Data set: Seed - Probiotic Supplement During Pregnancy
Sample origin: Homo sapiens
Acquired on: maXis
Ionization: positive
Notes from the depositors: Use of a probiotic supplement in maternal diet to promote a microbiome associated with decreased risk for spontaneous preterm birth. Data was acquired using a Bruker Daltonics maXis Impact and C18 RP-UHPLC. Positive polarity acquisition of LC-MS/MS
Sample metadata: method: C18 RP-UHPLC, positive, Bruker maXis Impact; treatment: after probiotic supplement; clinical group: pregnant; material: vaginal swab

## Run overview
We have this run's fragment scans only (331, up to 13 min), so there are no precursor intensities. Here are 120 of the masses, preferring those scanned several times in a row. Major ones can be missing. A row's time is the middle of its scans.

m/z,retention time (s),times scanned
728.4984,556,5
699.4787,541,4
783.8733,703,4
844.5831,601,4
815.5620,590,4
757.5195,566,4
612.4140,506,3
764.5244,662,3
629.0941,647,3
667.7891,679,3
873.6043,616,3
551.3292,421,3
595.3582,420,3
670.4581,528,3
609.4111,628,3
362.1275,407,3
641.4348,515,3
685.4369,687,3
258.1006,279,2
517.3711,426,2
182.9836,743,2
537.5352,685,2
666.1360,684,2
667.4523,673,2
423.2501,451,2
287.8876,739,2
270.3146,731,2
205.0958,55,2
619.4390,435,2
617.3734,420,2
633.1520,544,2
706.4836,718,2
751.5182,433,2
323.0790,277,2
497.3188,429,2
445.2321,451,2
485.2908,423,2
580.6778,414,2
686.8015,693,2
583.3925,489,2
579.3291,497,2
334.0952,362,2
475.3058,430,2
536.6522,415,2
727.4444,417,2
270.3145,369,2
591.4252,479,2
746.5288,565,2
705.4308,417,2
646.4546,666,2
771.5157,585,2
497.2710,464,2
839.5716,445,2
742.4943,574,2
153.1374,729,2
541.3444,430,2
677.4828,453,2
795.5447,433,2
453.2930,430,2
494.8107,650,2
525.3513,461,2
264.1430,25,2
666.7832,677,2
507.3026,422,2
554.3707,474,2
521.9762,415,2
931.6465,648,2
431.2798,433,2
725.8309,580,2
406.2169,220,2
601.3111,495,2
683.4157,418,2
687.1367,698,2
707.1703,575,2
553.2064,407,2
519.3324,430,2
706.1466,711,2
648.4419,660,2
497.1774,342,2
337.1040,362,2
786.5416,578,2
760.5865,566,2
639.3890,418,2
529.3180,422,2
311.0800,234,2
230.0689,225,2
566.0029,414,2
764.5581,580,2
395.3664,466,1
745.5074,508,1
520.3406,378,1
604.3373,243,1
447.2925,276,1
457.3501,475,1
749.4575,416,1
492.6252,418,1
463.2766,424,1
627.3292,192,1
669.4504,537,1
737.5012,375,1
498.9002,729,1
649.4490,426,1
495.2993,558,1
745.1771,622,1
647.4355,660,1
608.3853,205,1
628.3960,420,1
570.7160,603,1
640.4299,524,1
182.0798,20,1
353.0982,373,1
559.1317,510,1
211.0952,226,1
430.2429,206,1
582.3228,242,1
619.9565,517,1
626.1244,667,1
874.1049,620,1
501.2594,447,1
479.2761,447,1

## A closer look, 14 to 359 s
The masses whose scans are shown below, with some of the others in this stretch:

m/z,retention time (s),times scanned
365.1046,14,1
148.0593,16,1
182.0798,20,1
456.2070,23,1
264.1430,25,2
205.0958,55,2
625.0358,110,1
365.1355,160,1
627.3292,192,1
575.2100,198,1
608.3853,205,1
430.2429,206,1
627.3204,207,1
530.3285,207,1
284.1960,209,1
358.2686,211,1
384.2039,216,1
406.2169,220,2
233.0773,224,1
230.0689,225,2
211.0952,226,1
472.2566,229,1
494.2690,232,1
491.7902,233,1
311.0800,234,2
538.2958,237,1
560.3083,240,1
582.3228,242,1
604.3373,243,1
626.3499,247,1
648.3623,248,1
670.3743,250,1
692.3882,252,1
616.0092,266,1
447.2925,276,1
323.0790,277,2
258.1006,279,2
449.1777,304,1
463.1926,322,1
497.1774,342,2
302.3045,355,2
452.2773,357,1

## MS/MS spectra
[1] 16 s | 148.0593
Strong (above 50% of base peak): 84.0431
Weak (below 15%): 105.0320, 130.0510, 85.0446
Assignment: [M+H]+ of C5H9NO4; best candidate, uncertain: glutamic acid, NC(CCC(=O)O)C(=O)O. This scan alone may not settle the call.
Ranked candidates for C5H9NO4 [M+H]+: 61% glutamic acid, NC(CCC(=O)O)C(=O)O | 4% 5-Hydroxy-4-oxo-norvaline, NC(CC(=O)CO)C(=O)O | 3% 2-amino-3-(3-hydroxyoxiran-2-yl)propanoic acid, NC(CC1OC1O)C(=O)O | 32% none of these
Assigned peaks: 84.0431 C4H6NO+ (loss of CH2O2 + H2O) | 130.0510 C5H8NO3+ (loss of H2O)

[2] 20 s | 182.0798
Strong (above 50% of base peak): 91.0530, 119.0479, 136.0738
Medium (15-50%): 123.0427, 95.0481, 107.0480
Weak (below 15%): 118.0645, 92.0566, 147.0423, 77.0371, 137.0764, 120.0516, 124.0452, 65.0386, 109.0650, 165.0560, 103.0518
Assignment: Tyrosine, C9H11NO3, [M+H]+, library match (level 2). SMILES C(N)(Cc1ccc(O)cc1)C(=O)O.
Assigned peaks: 65.0386 C5H5+ | 77.0371 C6H5+ phenyl | 91.0530 C7H7+ benzyl/tropylium | 95.0481 C6H7O+ (piece *c1ccc(O)cc1) | 107.0480 C7H7O+ hydroxybenzyl | 109.0650 C7H9O+ (piece *Cc1ccc(O)cc1) | 118.0645 C8H8N+ (loss of CH2O2 + H2O) | 119.0479 C8H7O+ (loss of CH5NO2) | 123.0427 C7H7O2+ (loss of C2H5NO) | 165.0560 C9H9O3+ (loss of NH3)

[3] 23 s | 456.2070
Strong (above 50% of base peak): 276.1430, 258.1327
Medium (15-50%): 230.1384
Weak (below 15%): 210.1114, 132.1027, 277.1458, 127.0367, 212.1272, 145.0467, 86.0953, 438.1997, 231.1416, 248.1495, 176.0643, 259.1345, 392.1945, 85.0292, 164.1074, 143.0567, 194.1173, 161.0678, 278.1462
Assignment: C18H34NO12+; most likely C18H33NO12 as [M+H]+. No structure assigned.
Ranked candidates for C18H33NO12 [M+H]+: 23% CC(C)CC(NCC1(O)OCC(O)C(OC2OC(CO)C(O)C(O)C2O)C1O)C(=O)O | 13% CC(C)CC(NCC1(O)OC(CO)C(OC2OC(CO)C(O)C(O)C2O)C1O)C(=O)O | 64% none of these
Assigned peaks: 85.0292 C4H5O2+ | 86.0953 C5H12N+ | 132.1027 C6H14NO2+ | 164.1074 C10H14NO+ | 194.1173 C11H16NO2+ | 210.1114 C11H16NO3+ | 212.1272 C11H18NO3+ | 230.1384 C11H20NO4+ | 248.1495 C11H22NO5+ | 258.1327 C12H20NO5+ | 276.1430 C12H22NO6+ | 392.1945 C17H30NO9+ (loss of CH2O2 + H2O) | 438.1997 C18H32NO11+ (loss of H2O)

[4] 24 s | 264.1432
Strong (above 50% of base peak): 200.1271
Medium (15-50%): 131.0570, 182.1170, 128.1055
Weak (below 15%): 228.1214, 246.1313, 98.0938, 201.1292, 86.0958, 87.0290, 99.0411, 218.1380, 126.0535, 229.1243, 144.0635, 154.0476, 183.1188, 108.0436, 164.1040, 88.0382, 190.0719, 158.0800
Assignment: C11H22NO6+; most likely C11H21NO6 as [M+H]+. No structure assigned.
Ranked candidates for C11H21NO6 [M+H]+: 19% CC(C)CC(NCC(=O)C(O)C(O)CO)C(=O)O | 16% CC(C)CC(NCC1(O)OCC(O)C1O)C(=O)O (in silico) | 65% none of these
Assigned peaks: 86.0958 C5H12N+ | 126.0535 C6H8NO2+ | 128.1055 C7H14NO+ | 182.1170 C10H16NO2+ | 200.1271 C10H18NO3+ (loss of CH2O2 + H2O) | 218.1380 C10H20NO4+ (loss of CH2O2) | 228.1214 C11H18NO4+ (loss of 2 H2O) | 246.1313 C11H20NO5+ (loss of H2O)

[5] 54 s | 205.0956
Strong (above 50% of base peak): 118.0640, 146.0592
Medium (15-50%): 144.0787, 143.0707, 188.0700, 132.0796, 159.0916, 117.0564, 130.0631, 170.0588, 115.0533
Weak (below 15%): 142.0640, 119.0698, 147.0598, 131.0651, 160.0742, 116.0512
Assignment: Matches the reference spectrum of Tryptophan. Formula C11H12N2O2, ion [M+H]+, structure OC(=O)C(N)Cc1c[nH]c2ccccc12.
Assigned peaks: 115.0533 C9H7+ (loss of C2H6N2O2) | 118.0640 C8H8N+ (piece *c1c[nH]c2ccccc12) | 132.0796 C9H10N+ (piece *Cc1c[nH]c2ccccc12) | 142.0640 C10H8N+ (loss of CH5NO2) | 146.0592 C9H8NO+ (loss of C2H5NO) | 159.0916 C10H11N2+ tryptophan immonium | 170.0588 C11H8NO+ (loss of H2O + NH3) | 188.0700 C11H10NO2+ (loss of NH3)

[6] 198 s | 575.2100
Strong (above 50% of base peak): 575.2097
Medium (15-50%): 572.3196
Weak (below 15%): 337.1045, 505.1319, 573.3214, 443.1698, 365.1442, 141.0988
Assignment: Best ion formula, uncertain: C27H36NaO12+. This scan alone may not settle the call.

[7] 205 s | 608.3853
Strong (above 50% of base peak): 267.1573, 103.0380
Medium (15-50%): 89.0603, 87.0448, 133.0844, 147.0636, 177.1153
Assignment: Best structure, with high confidence: HO-PEG13-OH, OCCOCCOCCOCCOCCOCCOCCOCCOCCOCCOCCOCCOCCO (C26H54O14, [M+NH4]+).
Ranked candidates for C26H54O14 [M+NH4]+: 99% HO-PEG13-OH, OCCOCCOCCOCCOCCOCCOCCOCCOCCOCCOCCOCCOCCO | 1% none of these
Assigned peaks: 87.0448 C4H7O2+ | 89.0603 C4H9O2+ (piece *CCOCCO) | 103.0380 C4H7O3+ | 133.0844 C6H13O3+ (piece *CCOCCOCCO) | 147.0636 C6H11O4+ | 267.1573 C15H23O4+

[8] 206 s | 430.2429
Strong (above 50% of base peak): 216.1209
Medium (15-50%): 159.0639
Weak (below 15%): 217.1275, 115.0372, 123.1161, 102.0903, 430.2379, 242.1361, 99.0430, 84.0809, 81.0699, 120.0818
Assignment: [M+H]+ of C21H35NO8, probably COC(=O)CCC(=O)OCCN1C(C)(C)CC(OC(=O)CCC(=O)OC)CC1(C)C. Likely class: Carboxylic acids and derivatives.
Ranked candidates for C21H35NO8 [M+H]+: 78% COC(=O)CCC(=O)OCCN1C(C)(C)CC(OC(=O)CCC(=O)OC)CC1(C)C | 22% none of these
Assigned peaks: 84.0809 C5H10N+ tetrahydropyridinium (piperidine type) | 99.0430 C5H7O2+ | 102.0903 C5H12NO+ | 123.1161 C9H15+ | 159.0639 C7H11O4+ (piece *CCOC(=O)CCC(=O)OC) | 216.1209 C10H18NO4+

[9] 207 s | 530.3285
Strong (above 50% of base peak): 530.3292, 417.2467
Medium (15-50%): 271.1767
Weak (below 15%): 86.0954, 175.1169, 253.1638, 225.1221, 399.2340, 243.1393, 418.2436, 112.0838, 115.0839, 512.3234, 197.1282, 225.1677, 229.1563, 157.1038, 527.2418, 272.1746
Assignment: C23H44N7O7+; most likely C23H43N7O7 as [M+H]+. No structure assigned.
Assigned peaks: 86.0954 C5H12N+ | 197.1282 C10H17N2O2+ | 225.1677 C6H21N6O3+ | 271.1767 C12H23N4O3+ | 512.3234 C23H42N7O6+ (loss of H2O) | 530.3292 C23H44N7O7+ precursor

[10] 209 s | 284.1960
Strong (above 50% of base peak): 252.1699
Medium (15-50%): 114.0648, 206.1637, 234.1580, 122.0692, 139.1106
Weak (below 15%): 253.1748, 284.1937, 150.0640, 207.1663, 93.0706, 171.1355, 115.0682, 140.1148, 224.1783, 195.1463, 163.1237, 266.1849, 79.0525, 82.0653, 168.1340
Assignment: C14H26N3O3+; most likely C14H25N3O3 as [M+H]+. No structure assigned.
Assigned peaks: 79.0525 C6H7+ | 93.0706 C7H9+ | 114.0648 C4H8N3O+ | 163.1237 C10H15N2+ | 206.1637 C12H20N3+ (loss of C2H6O3) | 224.1783 C12H22N3O+ (loss of C2H4O2) | 234.1580 C13H20N3O+ | 252.1699 C13H22N3O2+ (loss of CH4O) | 266.1849 C14H24N3O2+ (loss of H2O)

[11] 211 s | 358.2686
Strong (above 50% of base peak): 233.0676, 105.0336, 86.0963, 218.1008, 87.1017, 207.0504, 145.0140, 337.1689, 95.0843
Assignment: The ion is C18H36N3O4+. This scan alone may not settle the call. Much of the strong signal is not assigned to this ion.

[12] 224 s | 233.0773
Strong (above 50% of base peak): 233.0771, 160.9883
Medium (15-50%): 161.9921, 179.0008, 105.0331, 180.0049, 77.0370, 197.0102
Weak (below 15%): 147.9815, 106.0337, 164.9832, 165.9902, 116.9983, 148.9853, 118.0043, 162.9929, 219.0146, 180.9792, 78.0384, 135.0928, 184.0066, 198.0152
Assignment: The ion is C11H14NaO4+.

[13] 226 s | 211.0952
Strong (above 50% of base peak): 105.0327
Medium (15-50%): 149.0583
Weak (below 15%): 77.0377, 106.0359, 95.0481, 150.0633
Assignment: [M+H]+ of C11H14O4, probably 2-(2-Hydroxyethoxy)ethyl benzoate, O=C(OCCOCCO)c1ccccc1.
Ranked candidates for C11H14O4 [M+H]+: 75% 2-(2-Hydroxyethoxy)ethyl benzoate, O=C(OCCOCCO)c1ccccc1 | 25% none of these
Assigned peaks: 77.0377 C6H5+ phenyl | 105.0327 C7H5O+ benzoyl | 149.0583 C9H9O2+ (piece *CCOC(=O)c1ccccc1)

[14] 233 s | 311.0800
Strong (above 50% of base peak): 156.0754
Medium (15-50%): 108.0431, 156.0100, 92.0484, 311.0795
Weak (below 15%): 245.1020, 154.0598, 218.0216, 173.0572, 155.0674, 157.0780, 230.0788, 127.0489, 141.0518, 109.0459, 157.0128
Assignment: [M+H]+ of C12H14N4O4S, probably Sulfadimethoxine, COc1cc(NS(=O)(=O)c2ccc(N)cc2)nc(OC)n1.
Ranked candidates for C12H14N4O4S [M+H]+: 79% Sulfadimethoxine, COc1cc(NS(=O)(=O)c2ccc(N)cc2)nc(OC)n1 | 9% sulphamoprine, COc1cc(OC)nc(NS(=O)(=O)c2ccc(N)cc2)n1 | 5% Sulfadoxine, COc1ncnc(NS(=O)(=O)c2ccc(N)cc2)c1OC | 7% none of these
Assigned peaks: 92.0484 C6H6N+ (piece *c1ccc(N)cc1) | 154.0598 C6H8N3O2+ (piece *Nc1cc(OC)nc(OC)n1) | 156.0754 C6H10N3O2+ (piece *Nc1cc(OC)nc(OC)n1) | 173.0572 C6H9N2O4+ | 245.1020 C12H13N4O2+ (loss of H2O2S) | 311.0795 C12H15N4O4S+ precursor

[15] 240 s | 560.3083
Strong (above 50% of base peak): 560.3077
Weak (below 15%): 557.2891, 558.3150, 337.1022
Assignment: Best ion formula, uncertain: C27H46NO11+. This scan alone may not settle the call.

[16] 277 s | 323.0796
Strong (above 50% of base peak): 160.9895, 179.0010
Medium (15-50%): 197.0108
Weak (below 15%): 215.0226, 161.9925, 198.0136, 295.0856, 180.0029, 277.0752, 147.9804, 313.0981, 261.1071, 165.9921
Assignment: Likely metal adduct ion.

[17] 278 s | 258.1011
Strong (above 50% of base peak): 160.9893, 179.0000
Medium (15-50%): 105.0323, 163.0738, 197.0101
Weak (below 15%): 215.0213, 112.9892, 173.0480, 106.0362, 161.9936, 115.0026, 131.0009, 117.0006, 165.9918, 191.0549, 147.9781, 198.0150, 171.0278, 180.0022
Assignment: Likely metal adduct ion.

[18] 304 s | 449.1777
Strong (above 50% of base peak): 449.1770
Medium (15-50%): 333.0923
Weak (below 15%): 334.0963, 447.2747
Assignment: Best ion formula, uncertain: C21H30NaO9+. This scan alone may not settle the call.
Assigned peaks: 333.0923 C15H18NaO7+ | 449.1770 C21H30NaO9+ precursor

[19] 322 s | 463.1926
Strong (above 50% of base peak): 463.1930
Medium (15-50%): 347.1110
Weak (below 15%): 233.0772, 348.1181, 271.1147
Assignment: C22H32NaO9+; most likely C22H32O9 as [M+Na]+. No structure assigned.
Assigned peaks: 233.0772 C11H14NaO4+ | 271.1147 C11H20NaO6+ | 347.1110 C16H20NaO7+ | 463.1930 C22H32NaO9+ precursor

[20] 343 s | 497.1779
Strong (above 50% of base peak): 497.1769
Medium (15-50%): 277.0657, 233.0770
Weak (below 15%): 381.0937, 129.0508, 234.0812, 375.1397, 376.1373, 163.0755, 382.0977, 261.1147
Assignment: C25H30NaO9+; most likely C25H30O9 as [M+Na]+. No structure assigned. Likely class: Benzene and substituted derivatives.
Assigned peaks: 129.0508 C4H10NaO3+ | 163.0755 C10H11O2+ | 233.0770 C11H14NaO4+ | 261.1147 C15H17O4+ | 277.0657 C12H14NaO6+ | 375.1397 C18H24NaO7+ | 381.0937 C19H18NaO7+ | 497.1769 C25H30NaO9+ precursor

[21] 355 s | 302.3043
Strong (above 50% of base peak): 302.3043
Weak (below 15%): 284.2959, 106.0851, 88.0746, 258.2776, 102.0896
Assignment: The ion is C18H40NO2+.
Assigned peaks: 258.2776 C16H36NO+ (loss of C2H4O) | 284.2959 C18H38NO+ (loss of H2O) | 302.3043 C18H40NO2+ precursor

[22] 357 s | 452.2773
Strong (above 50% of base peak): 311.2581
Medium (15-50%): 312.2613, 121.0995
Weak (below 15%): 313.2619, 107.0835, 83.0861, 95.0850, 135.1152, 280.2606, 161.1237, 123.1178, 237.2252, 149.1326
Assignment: lysophosphatidylethanolamine; LPE 16:1; C21H42NO7P; [M+H]+. The chain is known only by its carbons and double bonds.
Assigned peaks: 83.0861 C6H11+ | 95.0850 C7H11+ | 121.0995 C9H13+ | 123.1178 C9H15+ | 135.1152 C10H15+ | 280.2606 C18H34NO+ | 311.2581 C19H35O3+

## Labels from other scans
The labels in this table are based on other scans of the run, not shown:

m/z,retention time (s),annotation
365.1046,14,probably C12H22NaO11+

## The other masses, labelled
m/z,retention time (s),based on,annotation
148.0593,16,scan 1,"tentatively glutamic acid, C5H9NO4 [M+H]+"
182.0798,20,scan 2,"putatively Tyrosine, C9H11NO3 [M+H]+"
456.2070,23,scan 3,probably C18H33NO12 [M+H]+
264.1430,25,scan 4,probably C11H21NO6 [M+H]+
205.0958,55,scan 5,"putatively Tryptophan, C11H12N2O2 [M+H]+"
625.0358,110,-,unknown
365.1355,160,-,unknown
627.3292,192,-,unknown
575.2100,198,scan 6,tentatively C27H36NaO12+
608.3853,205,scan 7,"HO-PEG13-OH, C26H54O14 [M+NH4]+, usually a lab contaminant"
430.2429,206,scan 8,"likely COC(=O)CCC(=O)OCCN1C(C)(C)CC(OC(=O)CCC(=O)OC)CC1(C)C, C21H35NO8 [M+H]+, usually a lab contaminant"
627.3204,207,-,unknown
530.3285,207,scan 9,probably C23H43N7O7 [M+H]+
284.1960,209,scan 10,probably C14H25N3O3 [M+H]+
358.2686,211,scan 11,probably C18H36N3O4+ (the spectrum may be mixed)
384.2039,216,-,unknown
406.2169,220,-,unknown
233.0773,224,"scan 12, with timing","probably [M+Na]+ of the molecule that gives 211.0952 (likely 2-(2-Hydroxyethoxy)ethyl benzoate), usually a lab contaminant"
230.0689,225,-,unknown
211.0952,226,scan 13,"likely 2-(2-Hydroxyethoxy)ethyl benzoate, C11H14O4 [M+H]+, usually a lab contaminant"
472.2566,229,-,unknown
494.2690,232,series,"probably a PEG-type polymer or detergent, one of a series with steps of C2H4O"
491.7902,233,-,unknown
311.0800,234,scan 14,"likely Sulfadimethoxine, C12H14N4O4S [M+H]+, often an added standard"
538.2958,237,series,"probably a PEG-type polymer or detergent, one of a series with steps of C2H4O"
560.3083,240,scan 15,"tentatively C27H46NO11+, in a PEG-type series, so probably a contaminant"
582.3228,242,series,"probably a PEG-type polymer or detergent, one of a series with steps of C2H4O"
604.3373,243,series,"probably a PEG-type polymer or detergent, one of a series with steps of C2H4O"
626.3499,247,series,"probably a PEG-type polymer or detergent, one of a series with steps of C2H4O"
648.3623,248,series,"probably a PEG-type polymer or detergent, one of a series with steps of C2H4O"
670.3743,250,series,"probably a PEG-type polymer or detergent, one of a series with steps of C2H4O"
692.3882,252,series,"probably a PEG-type polymer or detergent, one of a series with steps of C2H4O"
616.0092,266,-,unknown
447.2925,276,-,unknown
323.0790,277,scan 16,probably a metal adduct ion
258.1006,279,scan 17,probably a metal adduct ion
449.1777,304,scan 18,tentatively C21H30NaO9+
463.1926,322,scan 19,probably C22H32O9 [M+Na]+
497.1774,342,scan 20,probably C25H30O9 [M+Na]+
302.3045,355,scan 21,C18H40NO2+
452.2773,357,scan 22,"LPE 16:1, C21H42NO7P [M+H]+"

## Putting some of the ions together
- At 226 s, 2 masses probably come from one molecule, likely 2-(2-Hydroxyethoxy)ethyl benzoate (C11H14O4), usually a lab contaminant: 211.0952 [M+H]+ and 233.0773 [M+Na]+.